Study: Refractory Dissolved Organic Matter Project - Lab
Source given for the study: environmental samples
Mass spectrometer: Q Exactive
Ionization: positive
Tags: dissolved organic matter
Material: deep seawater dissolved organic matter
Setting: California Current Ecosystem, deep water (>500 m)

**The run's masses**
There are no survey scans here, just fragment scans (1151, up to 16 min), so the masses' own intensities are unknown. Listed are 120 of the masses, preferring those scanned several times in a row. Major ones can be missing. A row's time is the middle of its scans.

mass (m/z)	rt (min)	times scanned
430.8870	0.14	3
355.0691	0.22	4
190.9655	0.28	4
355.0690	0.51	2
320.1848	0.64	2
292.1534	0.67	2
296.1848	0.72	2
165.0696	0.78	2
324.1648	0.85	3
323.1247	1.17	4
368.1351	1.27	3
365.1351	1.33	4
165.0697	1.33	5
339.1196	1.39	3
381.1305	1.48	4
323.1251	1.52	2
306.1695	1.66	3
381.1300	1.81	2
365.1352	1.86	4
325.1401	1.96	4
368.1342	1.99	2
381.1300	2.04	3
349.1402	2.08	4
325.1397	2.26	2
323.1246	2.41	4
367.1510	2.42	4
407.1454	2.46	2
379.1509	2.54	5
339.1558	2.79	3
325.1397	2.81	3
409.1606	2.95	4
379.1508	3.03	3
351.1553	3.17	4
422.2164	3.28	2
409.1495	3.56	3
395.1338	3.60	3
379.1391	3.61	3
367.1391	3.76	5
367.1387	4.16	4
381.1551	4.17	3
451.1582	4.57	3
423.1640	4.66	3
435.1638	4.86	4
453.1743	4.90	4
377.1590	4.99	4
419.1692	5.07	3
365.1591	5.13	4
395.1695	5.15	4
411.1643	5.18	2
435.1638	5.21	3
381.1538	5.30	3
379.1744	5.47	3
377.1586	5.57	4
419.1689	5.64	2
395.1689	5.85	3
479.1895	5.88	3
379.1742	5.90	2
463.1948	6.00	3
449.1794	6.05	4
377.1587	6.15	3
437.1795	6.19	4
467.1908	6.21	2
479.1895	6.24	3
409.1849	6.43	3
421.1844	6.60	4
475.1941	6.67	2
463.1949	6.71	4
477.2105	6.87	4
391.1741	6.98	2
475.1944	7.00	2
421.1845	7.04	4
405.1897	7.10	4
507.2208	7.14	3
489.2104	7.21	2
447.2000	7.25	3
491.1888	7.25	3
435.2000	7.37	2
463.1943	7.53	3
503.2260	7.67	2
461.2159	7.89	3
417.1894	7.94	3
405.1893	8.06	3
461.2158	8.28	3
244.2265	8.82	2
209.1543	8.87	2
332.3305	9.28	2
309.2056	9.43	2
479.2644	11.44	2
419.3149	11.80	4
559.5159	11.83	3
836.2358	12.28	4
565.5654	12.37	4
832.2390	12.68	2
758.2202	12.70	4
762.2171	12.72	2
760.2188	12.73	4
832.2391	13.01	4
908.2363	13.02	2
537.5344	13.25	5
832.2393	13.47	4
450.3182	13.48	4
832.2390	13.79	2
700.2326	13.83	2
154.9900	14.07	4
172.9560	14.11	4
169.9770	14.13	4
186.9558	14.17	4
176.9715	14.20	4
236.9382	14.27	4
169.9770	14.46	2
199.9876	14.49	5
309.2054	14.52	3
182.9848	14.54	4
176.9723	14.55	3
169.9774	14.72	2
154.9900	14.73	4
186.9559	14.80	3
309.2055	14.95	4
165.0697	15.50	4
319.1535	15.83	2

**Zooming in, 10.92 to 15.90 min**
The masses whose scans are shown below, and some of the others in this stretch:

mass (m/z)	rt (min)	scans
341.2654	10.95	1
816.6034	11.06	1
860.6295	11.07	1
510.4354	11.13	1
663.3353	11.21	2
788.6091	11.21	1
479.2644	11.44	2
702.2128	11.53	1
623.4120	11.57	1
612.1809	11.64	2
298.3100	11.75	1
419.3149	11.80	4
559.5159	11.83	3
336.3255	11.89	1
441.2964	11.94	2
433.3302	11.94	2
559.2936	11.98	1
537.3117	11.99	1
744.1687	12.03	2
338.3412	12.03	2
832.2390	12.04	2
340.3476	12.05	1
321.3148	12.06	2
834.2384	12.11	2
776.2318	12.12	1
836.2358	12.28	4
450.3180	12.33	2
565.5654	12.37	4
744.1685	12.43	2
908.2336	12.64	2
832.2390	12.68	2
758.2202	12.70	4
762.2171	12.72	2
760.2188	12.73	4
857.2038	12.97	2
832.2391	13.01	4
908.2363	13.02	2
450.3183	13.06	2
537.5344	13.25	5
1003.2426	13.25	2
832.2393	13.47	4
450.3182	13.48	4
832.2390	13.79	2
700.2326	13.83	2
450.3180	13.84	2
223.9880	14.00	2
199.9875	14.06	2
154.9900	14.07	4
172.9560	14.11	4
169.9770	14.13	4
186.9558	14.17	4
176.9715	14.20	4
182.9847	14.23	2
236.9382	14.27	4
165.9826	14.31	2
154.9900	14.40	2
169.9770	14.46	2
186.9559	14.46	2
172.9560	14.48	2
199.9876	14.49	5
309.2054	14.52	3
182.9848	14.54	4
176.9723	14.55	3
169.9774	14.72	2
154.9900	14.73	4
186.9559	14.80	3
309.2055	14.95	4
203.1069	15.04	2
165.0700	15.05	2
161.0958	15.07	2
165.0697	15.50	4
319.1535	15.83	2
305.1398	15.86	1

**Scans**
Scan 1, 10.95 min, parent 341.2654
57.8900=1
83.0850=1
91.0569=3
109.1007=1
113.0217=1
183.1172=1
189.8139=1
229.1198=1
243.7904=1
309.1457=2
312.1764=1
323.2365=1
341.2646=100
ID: Composition C18H38NaO4+; not identified further. This ion alone may not settle the call.

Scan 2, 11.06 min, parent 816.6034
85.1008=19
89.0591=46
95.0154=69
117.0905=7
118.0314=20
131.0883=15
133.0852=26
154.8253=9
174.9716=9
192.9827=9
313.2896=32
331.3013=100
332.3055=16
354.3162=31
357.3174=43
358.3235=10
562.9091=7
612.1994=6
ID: Small ions: 133.0852 C6H13O3+, 117.0905 C6H13O2+, 89.0591 C4H9O2+, 85.1008 C6H13+. No confident formula. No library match.

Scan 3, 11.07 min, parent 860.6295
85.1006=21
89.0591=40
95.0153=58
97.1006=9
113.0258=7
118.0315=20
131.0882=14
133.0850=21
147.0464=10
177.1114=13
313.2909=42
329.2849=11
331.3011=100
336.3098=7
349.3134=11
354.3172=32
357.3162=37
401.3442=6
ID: Tentative composition C43H90NO15+. The call may need more than this one scan.

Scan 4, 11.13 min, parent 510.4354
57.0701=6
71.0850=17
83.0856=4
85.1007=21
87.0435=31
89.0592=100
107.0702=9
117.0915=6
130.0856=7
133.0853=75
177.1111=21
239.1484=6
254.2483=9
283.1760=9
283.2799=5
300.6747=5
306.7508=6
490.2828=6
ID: Tentative composition C27H60NO7+.
Peaks: m/z 57.0701 C4H9+; m/z 71.0850 C5H11+; m/z 83.0856 C6H11+; m/z 85.1007 C6H13+; m/z 87.0435 C4H7O2+; m/z 107.0702 C4H11O3+; m/z 117.0915 C6H13O2+; m/z 239.1484 C10H23O6+
Ranked candidates for C27H56O7 [M+NH4]+: CCCCCCCCCCCCCCCOCCOCCOCCOCCOCCOCCO, p=50%; something else, p=50%

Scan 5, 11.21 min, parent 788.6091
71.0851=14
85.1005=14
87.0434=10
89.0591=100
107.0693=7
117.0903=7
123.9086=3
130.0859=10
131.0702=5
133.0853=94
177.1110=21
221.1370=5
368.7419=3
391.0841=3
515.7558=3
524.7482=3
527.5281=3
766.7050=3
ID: [M+NH4]+ of C40H82O13; a weak lead is CCCCCCCCCCCCCCCCOCCOCCOCCOCCOCCOCCOCCOCCOCCOCCOCCOCCO or something close to it. Likely class: Organooxygen compounds.
Peaks: m/z 71.0851 C5H11+; m/z 85.1005 C6H13+; m/z 87.0434 C4H7O2+; m/z 89.0591 C4H9O2+; m/z 107.0693 C4H11O3+; m/z 117.0903 C6H13O2+; m/z 131.0702 C6H11O3+; m/z 133.0853 C6H13O3+; m/z 177.1110 C8H17O4+; m/z 221.1370 C10H21O5+
Ranked candidates for C40H82O13 [M+NH4]+: CCCCCCCCCCCCCCCCOCCOCCOCCOCCOCCOCCOCCOCCOCCOCCOCCOCCO, p=38%; CCCCCCCCC(CCCCCC)COCCOCCOCCOCCOCCOCCOCCOCCOCCOCCOCCOCCO, p=5%; CCCCCCCCCCCCC(CC)COCCOCCOCCOCCOCCOCCOCCOCCOCCOCCOCCOCCO, p=4%; something else, p=53%

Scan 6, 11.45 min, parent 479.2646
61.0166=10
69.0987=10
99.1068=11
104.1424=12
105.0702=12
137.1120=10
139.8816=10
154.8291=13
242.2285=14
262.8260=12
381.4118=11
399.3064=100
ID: [M+Na]+ of C21H44O8S; a weak lead is CCCCCCCCCCCCCOCCOCCOCCOCCOS(=O)(=O)O or something close to it. This scan alone may not settle the call.
Peaks: m/z 105.0702 C8H9+; m/z 399.3064 C21H44NaO5+ loss of SO3

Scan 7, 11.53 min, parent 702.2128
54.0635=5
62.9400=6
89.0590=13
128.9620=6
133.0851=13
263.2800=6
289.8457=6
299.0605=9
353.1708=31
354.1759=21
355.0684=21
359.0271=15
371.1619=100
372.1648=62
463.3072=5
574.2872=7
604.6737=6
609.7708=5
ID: Reads as siloxane background ion.

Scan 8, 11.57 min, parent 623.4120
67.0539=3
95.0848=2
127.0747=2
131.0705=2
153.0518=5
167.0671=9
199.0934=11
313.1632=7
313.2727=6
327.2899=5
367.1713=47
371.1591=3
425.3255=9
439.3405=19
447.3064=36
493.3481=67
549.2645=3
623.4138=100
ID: Tentative formulas, best first: C33H60NaO9+ 0.29. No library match.

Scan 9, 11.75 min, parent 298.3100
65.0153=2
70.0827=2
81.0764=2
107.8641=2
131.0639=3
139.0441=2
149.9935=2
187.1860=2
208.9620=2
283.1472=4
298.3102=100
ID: Tentative composition C19H40NO+.

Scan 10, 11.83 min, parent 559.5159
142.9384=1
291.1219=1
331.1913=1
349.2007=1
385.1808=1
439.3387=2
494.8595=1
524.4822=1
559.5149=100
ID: Composition C34H68N2NaO2+; not identified further. This ion alone may not settle the call.

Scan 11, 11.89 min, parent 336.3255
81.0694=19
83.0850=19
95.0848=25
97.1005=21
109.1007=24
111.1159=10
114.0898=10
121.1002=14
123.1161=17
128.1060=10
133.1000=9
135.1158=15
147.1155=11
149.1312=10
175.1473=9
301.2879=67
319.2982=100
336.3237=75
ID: Composition C22H42NO+; not identified further.
Peaks: m/z 81.0694 C6H9+; m/z 83.0850 C6H11+; m/z 95.0848 C7H11+; m/z 97.1005 C7H13+; m/z 109.1007 C8H13+; m/z 111.1159 C8H15+; m/z 121.1002 C9H13+; m/z 123.1161 C9H15+; m/z 128.1060 C7H14NO+; m/z 133.1000 C10H13+; m/z 135.1158 C10H15+; m/z 147.1155 C11H15+; m/z 149.1312 C11H17+; m/z 175.1473 C13H19+; m/z 301.2879 C22H37+ loss of H2O + NH3; m/z 319.2982 C22H39O+ loss of NH3; m/z 336.3237 precursor

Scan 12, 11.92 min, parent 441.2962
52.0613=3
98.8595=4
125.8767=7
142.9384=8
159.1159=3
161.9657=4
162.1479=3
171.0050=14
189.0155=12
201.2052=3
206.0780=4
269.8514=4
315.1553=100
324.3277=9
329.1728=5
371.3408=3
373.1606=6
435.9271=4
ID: Tentative formulas, best first: C21H46O7P+ 0.17. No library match.

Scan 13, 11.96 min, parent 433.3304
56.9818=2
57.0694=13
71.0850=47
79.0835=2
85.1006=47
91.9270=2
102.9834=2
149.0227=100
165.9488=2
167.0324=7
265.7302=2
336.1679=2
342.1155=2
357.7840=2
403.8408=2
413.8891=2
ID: Ion C27H45O4+, likely [M+H]+ of C27H44O4; structure open. Likely class: Benzene and substituted derivatives.
Peaks: m/z 57.0694 C4H9+; m/z 71.0850 C5H11+; m/z 85.1006 C6H13+; m/z 149.0227 C8H5O3+; m/z 167.0324 C8H7O4+
Ranked candidates for C27H44O4 [M+H]+: CC(C)CCCCCCCOC(=O)c1ccccc1C(=O)OCCCCCCC(C)C, p=14%; 2-O-decyl 1-O-nonyl benzene-1,2-dicarboxylate, CCCCCCCCCCOC(=O)c1ccccc1C(=O)OCCCCCCCCC, p=9%; something else, p=77%

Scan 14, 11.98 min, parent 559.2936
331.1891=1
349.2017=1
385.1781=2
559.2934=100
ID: Tentative composition C33H45NaO4P+. This ion alone may not settle the call.

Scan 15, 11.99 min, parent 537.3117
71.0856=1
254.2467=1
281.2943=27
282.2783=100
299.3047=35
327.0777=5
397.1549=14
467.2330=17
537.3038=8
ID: Tentative composition C33H46O4P+. Much of the strong signal is not assigned to this ion.

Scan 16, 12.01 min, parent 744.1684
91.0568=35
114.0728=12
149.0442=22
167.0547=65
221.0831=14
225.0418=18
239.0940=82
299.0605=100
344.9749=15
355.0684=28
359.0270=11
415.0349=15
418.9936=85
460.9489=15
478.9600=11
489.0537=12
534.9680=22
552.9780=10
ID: Reads as siloxane background ion.

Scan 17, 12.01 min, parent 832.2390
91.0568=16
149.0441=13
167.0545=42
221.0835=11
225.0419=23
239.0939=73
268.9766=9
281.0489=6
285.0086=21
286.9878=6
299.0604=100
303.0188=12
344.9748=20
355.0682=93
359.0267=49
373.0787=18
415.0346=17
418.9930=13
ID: Reads as siloxane background ion.

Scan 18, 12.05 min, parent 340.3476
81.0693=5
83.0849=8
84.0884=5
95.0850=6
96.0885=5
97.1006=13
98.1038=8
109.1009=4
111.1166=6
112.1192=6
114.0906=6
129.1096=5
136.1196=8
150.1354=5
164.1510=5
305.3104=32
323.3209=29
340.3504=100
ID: Tentative composition C22H44NO+. The selected precursor is its M+2 isotope peak.

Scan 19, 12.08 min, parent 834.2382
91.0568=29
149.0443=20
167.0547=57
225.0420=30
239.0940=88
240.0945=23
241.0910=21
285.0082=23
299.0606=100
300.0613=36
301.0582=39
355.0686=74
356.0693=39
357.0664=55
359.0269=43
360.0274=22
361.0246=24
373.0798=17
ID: Small ions: 149.0443 C5H9O5+. No confident formula. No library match.

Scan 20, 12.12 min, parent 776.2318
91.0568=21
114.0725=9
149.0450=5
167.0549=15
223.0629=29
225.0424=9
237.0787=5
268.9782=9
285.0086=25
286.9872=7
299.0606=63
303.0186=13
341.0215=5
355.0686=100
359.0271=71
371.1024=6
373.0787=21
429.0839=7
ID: Reads as siloxane background ion.

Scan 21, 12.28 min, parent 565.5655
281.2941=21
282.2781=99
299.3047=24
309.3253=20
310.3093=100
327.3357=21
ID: Likely N-[2-(hexadecanoylamino)ethyl]octadecanamide, CCCCCCCCCCCCCCCCCC(=O)NCCNC(=O)CCCCCCCCCCCCCCC or a close isomer (C36H72N2O2, [M+H]+). Likely class: Fatty Acyls.
Peaks: m/z 281.2941 C18H37N2+; m/z 282.2781 C18H36NO+; m/z 299.3047 C18H39N2O+; m/z 309.3253 C20H41N2+; m/z 310.3093 C20H40NO+; m/z 327.3357 C20H43N2O+

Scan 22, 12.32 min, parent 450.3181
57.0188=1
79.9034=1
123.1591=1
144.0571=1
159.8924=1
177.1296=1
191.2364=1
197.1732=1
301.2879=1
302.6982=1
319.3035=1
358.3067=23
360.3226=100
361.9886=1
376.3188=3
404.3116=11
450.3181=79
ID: Precursor loses CH2O2 to 404.3116. Tentative formulas, best first: C24H45NNaO5+ 0.20. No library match.

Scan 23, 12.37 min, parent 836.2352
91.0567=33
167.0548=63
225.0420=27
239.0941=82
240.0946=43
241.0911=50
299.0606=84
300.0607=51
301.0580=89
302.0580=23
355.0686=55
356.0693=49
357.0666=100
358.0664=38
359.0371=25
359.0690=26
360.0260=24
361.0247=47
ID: No confident formula. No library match.

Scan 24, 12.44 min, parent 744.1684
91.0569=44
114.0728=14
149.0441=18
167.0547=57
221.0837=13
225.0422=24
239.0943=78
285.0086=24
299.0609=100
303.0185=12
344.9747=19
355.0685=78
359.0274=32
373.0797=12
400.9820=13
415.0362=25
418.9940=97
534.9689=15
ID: Reads as siloxane background ion.

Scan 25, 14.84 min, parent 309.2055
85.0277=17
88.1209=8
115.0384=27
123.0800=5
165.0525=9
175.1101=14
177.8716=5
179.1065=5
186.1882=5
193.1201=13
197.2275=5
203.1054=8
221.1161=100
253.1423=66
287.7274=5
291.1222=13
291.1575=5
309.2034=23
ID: Tentative composition C18H29O4+. This scan alone may not settle the call.
Peaks: m/z 85.0277 C4H5O2+; m/z 115.0384 C5H7O3+; m/z 123.0800 C8H11O+; m/z 175.1101 C12H15O+; m/z 179.1065 C11H15O2+; m/z 221.1161 C13H17O3+ loss of C5H12O; m/z 253.1423 C14H21O4+ loss of C4H8; m/z 309.2034 precursor

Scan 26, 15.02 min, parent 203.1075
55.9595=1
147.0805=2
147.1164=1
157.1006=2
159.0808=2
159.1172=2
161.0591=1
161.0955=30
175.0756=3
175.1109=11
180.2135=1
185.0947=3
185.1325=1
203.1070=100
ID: Precursor loses C2H4 to 175.0756, C2H2O to 161.0955. Small ions: 157.1006 C12H13+. No confident formula. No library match.

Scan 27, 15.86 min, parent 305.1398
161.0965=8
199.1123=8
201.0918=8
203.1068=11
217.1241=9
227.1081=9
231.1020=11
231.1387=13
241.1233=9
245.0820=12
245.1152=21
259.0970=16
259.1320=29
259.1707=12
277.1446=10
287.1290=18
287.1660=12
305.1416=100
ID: Precursor loses H2O to 287.1290, CO to 277.1446, C2H6O to 259.0970, C2H2O3 to 231.1387. No confident formula. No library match.

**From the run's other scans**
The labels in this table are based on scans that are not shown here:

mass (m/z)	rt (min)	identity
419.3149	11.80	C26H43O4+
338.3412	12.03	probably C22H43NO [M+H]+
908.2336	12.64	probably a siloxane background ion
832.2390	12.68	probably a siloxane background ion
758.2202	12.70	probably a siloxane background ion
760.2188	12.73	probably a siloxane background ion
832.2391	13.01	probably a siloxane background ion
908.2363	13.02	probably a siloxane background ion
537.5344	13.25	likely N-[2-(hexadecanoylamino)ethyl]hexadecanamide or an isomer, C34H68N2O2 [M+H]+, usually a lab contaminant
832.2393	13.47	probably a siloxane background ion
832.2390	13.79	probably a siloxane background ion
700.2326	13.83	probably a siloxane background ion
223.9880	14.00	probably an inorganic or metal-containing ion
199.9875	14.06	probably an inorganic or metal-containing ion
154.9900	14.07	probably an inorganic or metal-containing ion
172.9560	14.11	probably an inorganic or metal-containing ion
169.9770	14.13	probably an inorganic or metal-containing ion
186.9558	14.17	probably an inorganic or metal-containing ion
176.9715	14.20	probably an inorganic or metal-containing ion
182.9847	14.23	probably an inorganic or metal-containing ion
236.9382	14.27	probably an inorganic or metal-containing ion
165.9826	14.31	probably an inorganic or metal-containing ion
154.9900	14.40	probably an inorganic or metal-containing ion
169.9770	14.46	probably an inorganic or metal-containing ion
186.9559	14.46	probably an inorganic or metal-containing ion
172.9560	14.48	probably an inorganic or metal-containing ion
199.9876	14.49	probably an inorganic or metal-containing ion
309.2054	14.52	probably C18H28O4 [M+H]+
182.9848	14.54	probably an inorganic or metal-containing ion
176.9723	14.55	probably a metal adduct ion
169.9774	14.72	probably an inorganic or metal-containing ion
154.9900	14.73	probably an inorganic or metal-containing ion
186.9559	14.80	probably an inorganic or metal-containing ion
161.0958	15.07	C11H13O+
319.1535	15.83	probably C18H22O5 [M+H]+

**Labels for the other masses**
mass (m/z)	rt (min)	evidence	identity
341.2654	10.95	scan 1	probably C18H38NaO4+
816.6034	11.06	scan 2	unassigned
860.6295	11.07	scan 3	tentatively C43H90NO15+
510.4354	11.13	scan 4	tentatively C27H60NO7+
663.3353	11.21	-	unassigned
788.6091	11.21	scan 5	tentatively CCCCCCCCCCCCCCCCOCCOCCOCCOCCOCCOCCOCCOCCOCCOCCOCCOCCO or an isomer, C40H82O13 [M+NH4]+, usually a lab contaminant
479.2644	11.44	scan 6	tentatively CCCCCCCCCCCCCOCCOCCOCCOCCOS(=O)(=O)O or an isomer, C21H44O8S [M+Na]+, usually a lab contaminant
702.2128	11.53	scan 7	probably a siloxane background ion
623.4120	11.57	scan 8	unassigned
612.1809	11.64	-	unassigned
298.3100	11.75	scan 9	tentatively C19H40NO+
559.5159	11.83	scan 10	probably C34H68N2NaO2+
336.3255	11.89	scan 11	C22H42NO+
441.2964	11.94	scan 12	unassigned
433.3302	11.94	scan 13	probably C27H44O4 [M+H]+
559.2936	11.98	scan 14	tentatively C33H45NaO4P+
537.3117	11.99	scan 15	tentatively C33H46O4P+ (the spectrum may be mixed)
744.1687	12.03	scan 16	probably a siloxane background ion
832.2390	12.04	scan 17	probably a siloxane background ion
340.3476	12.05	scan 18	perhaps an isotope peak of C22H44NO+
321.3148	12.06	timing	probably [M+H-NH3]+ of the molecule that gives 338.3412 (C22H43NO)
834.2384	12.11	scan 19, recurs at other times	unassigned (perhaps background, or a peak's tail)
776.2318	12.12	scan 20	probably a siloxane background ion
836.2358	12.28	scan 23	unassigned
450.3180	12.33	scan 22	unassigned
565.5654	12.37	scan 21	likely N-[2-(hexadecanoylamino)ethyl]octadecanamide or an isomer, C36H72N2O2 [M+H]+, usually a lab contaminant
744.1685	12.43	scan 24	probably a siloxane background ion
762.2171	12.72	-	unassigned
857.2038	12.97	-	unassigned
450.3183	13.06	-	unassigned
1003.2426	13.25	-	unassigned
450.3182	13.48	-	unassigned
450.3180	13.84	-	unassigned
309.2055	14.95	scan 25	tentatively C18H29O4+
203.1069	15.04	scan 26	unassigned
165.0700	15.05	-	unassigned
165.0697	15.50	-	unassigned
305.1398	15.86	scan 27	unassigned

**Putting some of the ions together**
- At 12.03 min, 2 masses probably come from one molecule, C22H43NO: 338.3412 [M+H]+ and 321.3148 [M+H-NH3]+.